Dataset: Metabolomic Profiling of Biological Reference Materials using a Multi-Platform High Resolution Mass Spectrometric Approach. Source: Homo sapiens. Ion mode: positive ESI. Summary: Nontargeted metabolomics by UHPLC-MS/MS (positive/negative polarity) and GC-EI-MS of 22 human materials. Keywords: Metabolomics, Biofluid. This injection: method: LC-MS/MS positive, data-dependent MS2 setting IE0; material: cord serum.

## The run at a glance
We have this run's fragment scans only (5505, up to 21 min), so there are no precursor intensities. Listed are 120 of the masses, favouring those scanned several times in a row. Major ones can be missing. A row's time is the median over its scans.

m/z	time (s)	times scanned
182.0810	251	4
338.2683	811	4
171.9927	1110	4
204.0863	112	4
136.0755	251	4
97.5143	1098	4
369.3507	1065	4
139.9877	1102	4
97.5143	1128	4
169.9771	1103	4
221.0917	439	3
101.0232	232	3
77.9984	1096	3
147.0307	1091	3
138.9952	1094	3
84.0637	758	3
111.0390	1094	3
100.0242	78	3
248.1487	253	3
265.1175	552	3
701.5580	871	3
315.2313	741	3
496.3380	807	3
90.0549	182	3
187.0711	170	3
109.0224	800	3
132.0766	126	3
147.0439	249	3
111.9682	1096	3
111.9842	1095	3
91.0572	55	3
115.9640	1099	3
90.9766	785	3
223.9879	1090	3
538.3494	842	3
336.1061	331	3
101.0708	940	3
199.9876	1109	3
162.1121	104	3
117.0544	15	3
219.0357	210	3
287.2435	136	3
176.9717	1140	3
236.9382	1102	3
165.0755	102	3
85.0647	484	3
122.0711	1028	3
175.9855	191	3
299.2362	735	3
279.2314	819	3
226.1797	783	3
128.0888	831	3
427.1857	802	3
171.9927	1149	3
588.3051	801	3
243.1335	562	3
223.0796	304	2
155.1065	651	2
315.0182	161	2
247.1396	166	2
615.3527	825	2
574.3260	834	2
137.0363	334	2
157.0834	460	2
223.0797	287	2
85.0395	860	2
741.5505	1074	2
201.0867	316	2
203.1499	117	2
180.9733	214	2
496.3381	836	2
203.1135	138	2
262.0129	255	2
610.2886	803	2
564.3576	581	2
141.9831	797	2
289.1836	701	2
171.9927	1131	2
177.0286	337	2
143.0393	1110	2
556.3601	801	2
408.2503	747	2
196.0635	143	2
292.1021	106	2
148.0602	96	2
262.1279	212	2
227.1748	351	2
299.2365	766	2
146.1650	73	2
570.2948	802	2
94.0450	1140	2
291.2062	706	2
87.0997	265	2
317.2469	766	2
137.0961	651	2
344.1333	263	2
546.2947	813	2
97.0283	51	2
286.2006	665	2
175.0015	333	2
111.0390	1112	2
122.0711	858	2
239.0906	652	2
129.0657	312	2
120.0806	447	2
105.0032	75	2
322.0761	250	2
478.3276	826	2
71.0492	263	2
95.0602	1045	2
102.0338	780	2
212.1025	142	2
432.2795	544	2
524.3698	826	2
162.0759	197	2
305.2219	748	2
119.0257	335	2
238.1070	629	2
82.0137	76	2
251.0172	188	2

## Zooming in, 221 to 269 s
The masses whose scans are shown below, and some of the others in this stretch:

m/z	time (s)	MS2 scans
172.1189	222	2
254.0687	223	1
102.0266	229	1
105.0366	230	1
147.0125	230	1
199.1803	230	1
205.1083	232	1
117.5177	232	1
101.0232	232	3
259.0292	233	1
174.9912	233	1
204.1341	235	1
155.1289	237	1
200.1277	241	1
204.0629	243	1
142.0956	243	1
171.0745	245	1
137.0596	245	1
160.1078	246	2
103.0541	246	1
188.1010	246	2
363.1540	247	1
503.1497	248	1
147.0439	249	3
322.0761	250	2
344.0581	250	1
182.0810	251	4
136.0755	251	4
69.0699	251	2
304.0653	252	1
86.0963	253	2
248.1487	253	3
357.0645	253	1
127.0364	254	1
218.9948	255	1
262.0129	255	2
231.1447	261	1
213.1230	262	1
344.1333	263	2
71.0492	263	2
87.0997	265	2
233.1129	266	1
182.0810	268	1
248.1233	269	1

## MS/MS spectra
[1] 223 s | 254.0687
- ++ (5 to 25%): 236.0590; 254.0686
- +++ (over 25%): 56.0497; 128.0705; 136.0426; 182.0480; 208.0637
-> C8H16NO6S+; most likely C8H15NO6S as [M+H]+. No structure assigned. Likely class: Carboxylic acids and derivatives.
Chance of each structure for C8H15NO6S [M+H]+: CC(O)C(=O)NC(CCS(C)(=O)=O)C(=O)O (in silico), p=21%; other, p=79%
Peak formulas, by exact mass: 56.0497 = C3H6N+ (loss of C5H10O6S); 128.0705 = C6H10NO2+ (loss of C2H6O4S); 136.0426 = C4H10NO2S+ (loss of C4H6O4); 182.0480 = C5H12NO4S+ (loss of C3H4O2); 208.0637 = C7H14NO4S+ (loss of CH2O2); 236.0590 = C8H14NO5S+ (loss of H2O); 254.0686 = precursor

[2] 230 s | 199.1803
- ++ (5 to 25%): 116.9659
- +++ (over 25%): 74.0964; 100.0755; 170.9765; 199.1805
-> C11H23N2O+; most likely C11H22N2O as [M+H]+. No structure assigned.
Chance of each structure for C11H22N2O [M+H]+: 3-cyclohexyl-1,1-diethylurea, CCN(CC)C(=O)NC1CCCCC1, p=36%; other, p=64%
Peak formulas, by exact mass: 74.0964 = C4H12N+ (loss of C7H11NO); 100.0755 = C5H10NO+ (loss of C6H13N); 199.1805 = precursor

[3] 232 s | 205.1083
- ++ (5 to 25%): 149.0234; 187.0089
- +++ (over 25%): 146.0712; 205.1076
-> Ion formula probably C10H13N4O+.
Peak formulas, by exact mass: 146.0712 = C8H8N3+ (loss of C2H5NO); 205.1076 = precursor

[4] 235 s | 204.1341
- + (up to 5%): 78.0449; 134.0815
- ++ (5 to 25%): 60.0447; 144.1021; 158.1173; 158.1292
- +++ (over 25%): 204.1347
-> Ion formula probably C8H18N3O3+.
Peak formulas, by exact mass: 60.0447 = C2H6NO+ (loss of C6H12N2O2); 134.0815 = C5H12NO3+ (loss of C3H6N2); 144.1021 = C7H14NO2+ (loss of CH4N2O); 158.1292 = C7H16N3O+ (loss of CH2O2); 204.1347 = precursor

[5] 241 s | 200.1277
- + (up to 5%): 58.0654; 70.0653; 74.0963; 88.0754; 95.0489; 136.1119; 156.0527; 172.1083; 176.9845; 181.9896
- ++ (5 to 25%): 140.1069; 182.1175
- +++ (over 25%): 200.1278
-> C10H18NO3+; most likely C10H17NO3 as [M+H]+. No structure assigned.
Chance of each structure for C10H17NO3 [M+H]+: O=C(O)CC1(O)CCN2CCCC2C1, p=15%; other, p=85%
Peak formulas, by exact mass: 58.0654 = C3H8N+ (loss of C7H10O3); 70.0653 = C4H8N+ (loss of C6H10O3); 74.0963 = C4H12N+ (loss of C6H6O3); 88.0754 = C4H10NO+ (loss of C6H8O2); 95.0489 = C6H7O+ (loss of C4H11NO2); 136.1119 = C9H14N+ (loss of CH2O2 + H2O); 140.1069 = C8H14NO+ (loss of C2H4O2); 182.1175 = C10H16NO2+ (loss of H2O); 200.1278 = precursor

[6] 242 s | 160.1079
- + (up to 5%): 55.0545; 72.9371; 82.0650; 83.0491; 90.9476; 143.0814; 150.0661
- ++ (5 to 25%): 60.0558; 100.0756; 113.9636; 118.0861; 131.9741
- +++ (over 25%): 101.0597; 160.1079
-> C6H14N3O2+; most likely C6H13N3O2 as [M+H]+. No structure assigned.
Chance of each structure for C6H13N3O2 [M+H]+: delta-guanidinovaleric acid, N=C(N)NCCCCC(=O)O, p=49%; other, p=51%
Peak formulas, by exact mass: 55.0545 = C4H7+ (loss of C2H7N3O2); 82.0650 = C5H8N+ (loss of CH6N2O2); 83.0491 = C5H7O+ (loss of CH7N3O); 100.0756 = C5H10NO+ (loss of CH4N2O); 101.0597 = C5H9O2+ (loss of CH5N3); 118.0861 = C5H12NO2+ (loss of CH2N2); 143.0814 = C6H11N2O2+ (loss of NH3); 160.1079 = precursor

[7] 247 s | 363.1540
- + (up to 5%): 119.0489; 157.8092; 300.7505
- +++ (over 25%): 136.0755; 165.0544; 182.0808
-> Ion formula C18H23N2O6+; adduct and structure open. Likely class: Carboxylic acids and derivatives.
Peak formulas, by exact mass: 119.0489 = C8H7O+; 136.0755 = C8H10NO+; 165.0544 = C9H9O3+ (loss of C9H14N2O3); 182.0808 = C9H12NO3+ (loss of C9H11NO3)

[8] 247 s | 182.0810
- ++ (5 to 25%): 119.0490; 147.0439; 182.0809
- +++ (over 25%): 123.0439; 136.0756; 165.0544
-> Neutral formula C9H11NO3 ([M+H]+); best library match Tyrosine, SMILES NC(Cc1ccc(O)cc1)C(=O)O.
Peak formulas, by exact mass: 119.0490 = C8H7O+ (loss of CH5NO2); 123.0439 = C7H7O2+ (loss of C2H5NO); 136.0756 = C8H10NO+ (loss of CH2O2); 147.0439 = C9H7O2+ (loss of H2O + NH3); 165.0544 = C9H9O3+ (loss of NH3); 182.0809 = precursor

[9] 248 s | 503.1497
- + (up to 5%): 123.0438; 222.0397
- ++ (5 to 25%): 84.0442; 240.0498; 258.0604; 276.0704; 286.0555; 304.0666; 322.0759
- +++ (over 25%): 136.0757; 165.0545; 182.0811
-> Ion formula probably C20H27N2O13+.
Chance of each structure for C20H26N2O13 [M+H]+: O=C(O)CCC(NC(=O)C(O)C(O)C(O)C(O)C(=O)O)C(=O)NC(Cc1ccc(O)cc1)C(=O)O (in silico), p=13%; other, p=87%
Peak formulas, by exact mass: 84.0442 = C4H6NO+; 123.0438 = C7H7O2+; 136.0757 = C8H10NO+; 165.0545 = C9H9O3+; 182.0811 = C9H12NO3+; 222.0397 = C10H8NO5+; 240.0498 = C10H10NO6+; 258.0604 = C10H12NO7+; 276.0704 = C10H14NO8+; 286.0555 = C11H12NO8+; 304.0666 = C11H14NO9+ (loss of C9H13NO4); 322.0759 = C11H16NO10+ (loss of C9H11NO3)

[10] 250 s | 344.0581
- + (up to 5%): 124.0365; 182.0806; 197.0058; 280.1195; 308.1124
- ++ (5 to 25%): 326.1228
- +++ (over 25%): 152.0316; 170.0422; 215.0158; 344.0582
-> C11H15NNaO10+; most likely C11H15NO10 as [M+Na]+. No structure assigned.
Chance of each structure for C11H15NO10 [M+Na]+: O=C(O)CCC(NC(=O)CC(O)(CC(=O)O)C(=O)O)C(=O)O, p=7%; O=C(O)CCC(NC(=O)C(O)(CC(=O)O)CC(=O)O)C(=O)O, p=7%; NC(CCC(=O)OC(CC(=O)O)(CC(=O)O)C(=O)O)C(=O)O, p=7%; NC(CCC(=O)O)C(=O)OC(CC(=O)O)(CC(=O)O)C(=O)O, p=7%; NC(CCC(=O)O)C(=O)OC(=O)CC(O)(CC(=O)O)C(=O)O, p=6%; other, p=66%
Peak formulas, by exact mass: 124.0365 = C4H7NNaO2+; 152.0316 = C5H7NNaO3+ (loss of C6H8O7); 170.0422 = C5H9NNaO4+ (loss of C6H6O6); 182.0806 = C9H12NO3+ (loss of C2H3NaO7); 197.0058 = C6H6NaO6+ (loss of C5H9NO4); 215.0158 = C6H8NaO7+ (loss of C5H7NO3); 344.0582 = precursor

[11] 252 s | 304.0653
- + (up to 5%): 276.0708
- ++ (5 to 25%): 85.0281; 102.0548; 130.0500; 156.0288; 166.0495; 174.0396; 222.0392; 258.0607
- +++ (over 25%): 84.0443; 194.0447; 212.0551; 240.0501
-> Ion formula C11H14NO9+; adduct and structure open. Likely class: Carboxylic acids and derivatives.
Chance of each structure: O=C(O)CCC(C(=O)O)N1C(=O)CC(O)(CC(=O)O)C1=O as [M+H]+, p=16%; O=C(O)CCC(NC(=O)CC(O)(CC(=O)O)C(=O)O)C(=O)O as [M+H-H2O]+, p=7%; other, p=77%
Peak formulas, by exact mass: 84.0443 = C4H6NO+; 85.0281 = C4H5O2+; 102.0548 = C4H8NO2+; 130.0500 = C5H8NO3+ (loss of C6H6O6); 156.0288 = C6H6NO4+ (loss of C5H8O5); 166.0495 = C8H8NO3+ (loss of C3H6O6); 174.0396 = C6H8NO5+ (loss of C5H6O4); 194.0447 = C9H8NO4+ (loss of C2H6O5); 212.0551 = C9H10NO5+ (loss of C2H4O4); 222.0392 = C10H8NO5+; 240.0501 = C10H10NO6+ (loss of CH2O2 + H2O); 258.0607 = C10H12NO7+ (loss of CH2O2); 276.0708 = C10H14NO8+ (loss of CO)

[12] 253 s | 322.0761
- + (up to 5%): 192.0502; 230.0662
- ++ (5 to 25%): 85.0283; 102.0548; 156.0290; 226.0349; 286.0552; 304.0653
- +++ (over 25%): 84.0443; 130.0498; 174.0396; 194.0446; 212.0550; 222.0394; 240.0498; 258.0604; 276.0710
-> Comes out with scan 10, and together they fit one molecule, C11H15NO10, as [M+Na]+ there and [M+H]+ here. The ion is then C11H16NO10+.
Chance of each structure for C11H15NO10 [M+H]+: O=C(O)CCC(NC(=O)CC(O)(CC(=O)O)C(=O)O)C(=O)O, p=37%; O=C(O)CCC(NC(=O)C(O)(CC(=O)O)CC(=O)O)C(=O)O, p=11%; NC(CCC(=O)O)C(=O)OC(CC(=O)O)(CC(=O)O)C(=O)O, p=6%; other, p=46%
Peak formulas, by exact mass: 84.0443 = C4H6NO+; 85.0283 = C4H5O2+; 102.0548 = C4H8NO2+; 130.0498 = C5H8NO3+ (loss of C6H8O7); 156.0290 = C6H6NO4+ (loss of C5H10O6); 174.0396 = C6H8NO5+ (loss of C5H8O5); 192.0502 = C6H10NO6+ (loss of C5H6O4); 194.0446 = C9H8NO4+; 212.0550 = C9H10NO5+ (loss of C2H6O5); 222.0394 = C10H8NO5+; 226.0349 = C9H8NO6+; 230.0662 = C9H12NO6+ (loss of C2H4O4); 240.0498 = C10H10NO6+; 258.0604 = C10H12NO7+ (loss of CH2O2 + H2O); 276.0710 = C10H14NO8+ (loss of CH2O2); 286.0552 = C11H12NO8+ (loss of 2 H2O); 304.0653 = C11H14NO9+ (loss of H2O)

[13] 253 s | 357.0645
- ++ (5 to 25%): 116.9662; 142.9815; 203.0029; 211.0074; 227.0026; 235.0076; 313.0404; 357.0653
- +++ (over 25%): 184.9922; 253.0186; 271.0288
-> Losses from the precursor: C6H10O4 to 211.0074. Ranked ion formulas (unconfirmed): C10H14N4NaO9+ 0.63. If right, neutral C10H14N4O9, [M+Na]+. Under C10H14N4NaO9+: assigned product ions: 271.0288 C6H8N4NaO7+, 253.0186 C6H6N4NaO6+, 227.0026 C4H4N4NaO6+.

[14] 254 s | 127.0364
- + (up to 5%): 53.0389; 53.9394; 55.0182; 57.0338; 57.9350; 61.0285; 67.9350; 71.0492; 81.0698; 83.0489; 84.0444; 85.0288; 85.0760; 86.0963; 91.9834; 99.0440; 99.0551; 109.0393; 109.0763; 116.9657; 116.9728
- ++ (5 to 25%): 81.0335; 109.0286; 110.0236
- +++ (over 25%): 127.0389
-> Fragments with one fitting formula: 85.0288 C4H5O2+, 71.0492 C4H7O+, 61.0285 C2H5O2+, 57.0338 C3H5O+, 55.0182 C3H3O+.

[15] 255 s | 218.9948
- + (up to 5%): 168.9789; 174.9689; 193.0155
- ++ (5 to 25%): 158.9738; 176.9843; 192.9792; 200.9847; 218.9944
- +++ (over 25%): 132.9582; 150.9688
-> Reads as inorganic or metal-containing ion.

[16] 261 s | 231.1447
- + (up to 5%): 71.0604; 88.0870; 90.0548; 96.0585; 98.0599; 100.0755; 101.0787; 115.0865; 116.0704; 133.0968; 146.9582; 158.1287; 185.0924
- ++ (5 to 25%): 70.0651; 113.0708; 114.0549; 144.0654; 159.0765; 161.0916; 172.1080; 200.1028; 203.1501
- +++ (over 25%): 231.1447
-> C9H19N4O3+; most likely C9H18N4O3 as [M+H]+. No structure assigned. Likely class: Carboxylic acids and derivatives.
Chance of each structure for C9H18N4O3 [M+H]+: CN=C(NC)NCCCC(NC=O)C(=O)O (in silico), p=14%; other, p=86%
Peak formulas, by exact mass: 70.0651 = C4H8N+ (loss of C5H11N3O3); 71.0604 = C3H7N2+ (loss of C6H12N2O3); 88.0870 = C3H10N3+ (loss of C6H9NO3); 90.0548 = C3H8NO2+ (loss of C6H11N3O); 98.0599 = C5H8NO+ (loss of C4H11N3O2); 100.0755 = C5H10NO+ (loss of C4H9N3O2); 113.0708 = C5H9N2O+ (loss of C4H10N2O2); 114.0549 = C5H8NO2+ (loss of C4H11N3O); 115.0865 = C5H11N2O+ (loss of C4H8N2O2); 116.0704 = C5H10NO2+ (loss of C4H9N3O); 133.0968 = C5H13N2O2+ (loss of C4H6N2O); 144.0654 = C6H10NO3+ (loss of C3H9N3); 158.1287 = C7H16N3O+ (loss of C2H3NO2); 159.0765 = C6H11N2O3+ (loss of C3H8N2); 161.0916 = C6H13N2O3+ (loss of C3H6N2); 172.1080 = C7H14N3O2+ (loss of C2H5NO); 185.0924 = C8H13N2O3+ (loss of CH6N2); 200.1028 = C8H14N3O3+ (loss of CH5N); 203.1501 = C8H19N4O2+ (loss of CO); 231.1447 = precursor

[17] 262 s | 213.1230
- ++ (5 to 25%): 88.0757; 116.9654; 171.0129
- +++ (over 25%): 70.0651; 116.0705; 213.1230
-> [M+H]+ of C10H16N2O3; a weak lead is Pro-Pro, O=C(O)C1CCCN1C(=O)C1CCCN1 or something close to it.
Peak formulas, by exact mass: 70.0651 = C4H8N+ (loss of C6H9NO3); 88.0757 = C4H10NO+ (loss of C6H7NO2); 116.0705 = C5H10NO2+ (loss of C5H7NO); 213.1230 = precursor

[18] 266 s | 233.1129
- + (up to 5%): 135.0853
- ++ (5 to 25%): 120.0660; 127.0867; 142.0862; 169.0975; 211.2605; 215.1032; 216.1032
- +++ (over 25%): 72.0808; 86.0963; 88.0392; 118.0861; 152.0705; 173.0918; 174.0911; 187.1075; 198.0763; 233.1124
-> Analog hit: aspartylleucine | CC(C)CC(NC(=O)C(N)CC(=O)O)C(=O)O | [M+H]+ | delta -14.0157 | -CH2. 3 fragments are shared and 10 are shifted. Ion C9H17N2O5+, neutral C9H16N2O5. The link is tentative.
Peak formulas, by exact mass: 72.0808 = C4H10N+ (loss of C5H7NO5); 86.0963 = C5H12N+ (loss of C4H5NO5); 88.0392 = C3H6NO2+ (loss of C6H11NO3); 118.0861 = C5H12NO2+ (loss of C4H5NO3); 127.0867 = C6H11N2O+ (loss of C3H6O4); 142.0862 = C7H12NO2+ (loss of C2H5NO3); 152.0705 = C8H10NO2+; 169.0975 = C8H13N2O2+ (loss of CH2O2 + H2O); 173.0918 = C7H13N2O3+ (loss of C2H4O2); 187.1075 = C8H15N2O3+ (loss of CH2O2); 198.0763 = C9H12NO4+ (loss of H2O + NH3); 215.1032 = C9H15N2O4+ (loss of H2O); 233.1124 = precursor

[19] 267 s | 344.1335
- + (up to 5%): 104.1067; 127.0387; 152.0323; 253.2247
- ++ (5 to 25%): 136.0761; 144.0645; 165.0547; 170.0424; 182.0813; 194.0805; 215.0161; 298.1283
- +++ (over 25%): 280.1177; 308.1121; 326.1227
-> C15H22NO8+; most likely C15H21NO8 as [M+H]+. No structure assigned. Likely class: Carboxylic acids and derivatives.
Chance of each structure for C15H21NO8 [M+H]+: N-(1-deoxy-fructopyranos-1-yl)-tyrosine betaine, O=C(O)C(Cc1ccc(O)cc1)NCC1(O)OCC(O)C(O)C1O, p=15%; N-Fructosyl tyrosine, O=C(O)C(Cc1ccc(O)cc1)NCC1(O)OC(CO)C(O)C1O, p=11%; O=C(O)C(Cc1ccc(O)cc1)NCC(=O)C(O)C(O)C(O)CO, p=3%; other, p=71%
Peak formulas, by exact mass: 104.1067 = C5H14NO+; 127.0387 = C6H7O3+; 136.0761 = C8H10NO+; 144.0645 = C6H10NO3+; 165.0547 = C9H9O3+ (loss of C6H13NO5); 182.0813 = C9H12NO3+ (loss of C6H10O5); 194.0805 = C10H12NO3+ (loss of C5H10O5); 280.1177 = C14H18NO5+ (loss of CH2O2 + H2O); 298.1283 = C14H20NO6+ (loss of CH2O2); 308.1121 = C15H18NO6+ (loss of 2 H2O); 326.1227 = C15H20NO7+ (loss of H2O)

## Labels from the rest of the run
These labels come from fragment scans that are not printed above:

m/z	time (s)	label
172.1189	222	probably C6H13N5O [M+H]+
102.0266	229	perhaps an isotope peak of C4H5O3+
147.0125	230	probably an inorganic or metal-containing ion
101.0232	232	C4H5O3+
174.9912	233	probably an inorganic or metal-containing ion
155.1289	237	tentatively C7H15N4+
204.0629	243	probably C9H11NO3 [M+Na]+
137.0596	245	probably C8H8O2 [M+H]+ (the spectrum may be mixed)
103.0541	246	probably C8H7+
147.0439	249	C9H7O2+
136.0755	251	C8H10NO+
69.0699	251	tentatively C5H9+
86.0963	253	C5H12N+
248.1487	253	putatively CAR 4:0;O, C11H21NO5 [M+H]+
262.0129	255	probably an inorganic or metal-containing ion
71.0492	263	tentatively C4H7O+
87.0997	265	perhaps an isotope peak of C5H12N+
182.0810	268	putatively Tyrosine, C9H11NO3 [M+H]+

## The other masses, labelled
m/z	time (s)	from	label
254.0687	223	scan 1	probably C8H15NO6S [M+H]+
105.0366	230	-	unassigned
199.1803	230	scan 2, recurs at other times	probably C11H22N2O [M+H]+ (perhaps background, or a peak's tail)
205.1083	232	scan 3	tentatively C10H13N4O+
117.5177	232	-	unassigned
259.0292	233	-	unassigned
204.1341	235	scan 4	tentatively C8H18N3O3+
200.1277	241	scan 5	probably C10H17NO3 [M+H]+
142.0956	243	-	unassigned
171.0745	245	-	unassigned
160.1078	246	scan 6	probably C6H13N3O2 [M+H]+
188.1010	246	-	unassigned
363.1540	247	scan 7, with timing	probably [2M+H]+ of the molecule that gives 182.0810 (putatively Tyrosine)
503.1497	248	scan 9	tentatively C20H27N2O13+
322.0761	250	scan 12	probably C11H15NO10 [M+H]+
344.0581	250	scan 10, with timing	probably [M+Na]+ of the molecule that gives 322.0761 (C11H15NO10)
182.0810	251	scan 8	putatively Tyrosine, C9H11NO3 [M+H]+
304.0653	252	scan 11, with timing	probably [M+H-H2O]+ of the molecule that gives 322.0761 (C11H15NO10)
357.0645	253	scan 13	unassigned
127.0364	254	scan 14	unassigned
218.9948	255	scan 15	probably an inorganic or metal-containing ion
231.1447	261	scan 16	probably C9H18N4O3 [M+H]+
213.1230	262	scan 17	tentatively Pro-Pro or an isomer, C10H16N2O3 [M+H]+
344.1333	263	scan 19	probably C15H21NO8 [M+H]+
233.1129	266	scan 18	probably C9H16N2O5 [M+H]+
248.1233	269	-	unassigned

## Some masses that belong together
- At 250 s, 3 masses probably come from one molecule, C11H15NO10: 322.0761 [M+H]+, 344.0581 [M+Na]+ and 304.0653 [M+H-H2O]+.
- At 251 s, 2 masses probably come from one molecule, putatively Tyrosine (C9H11NO3): 182.0810 [M+H]+ and 363.1540 [2M+H]+.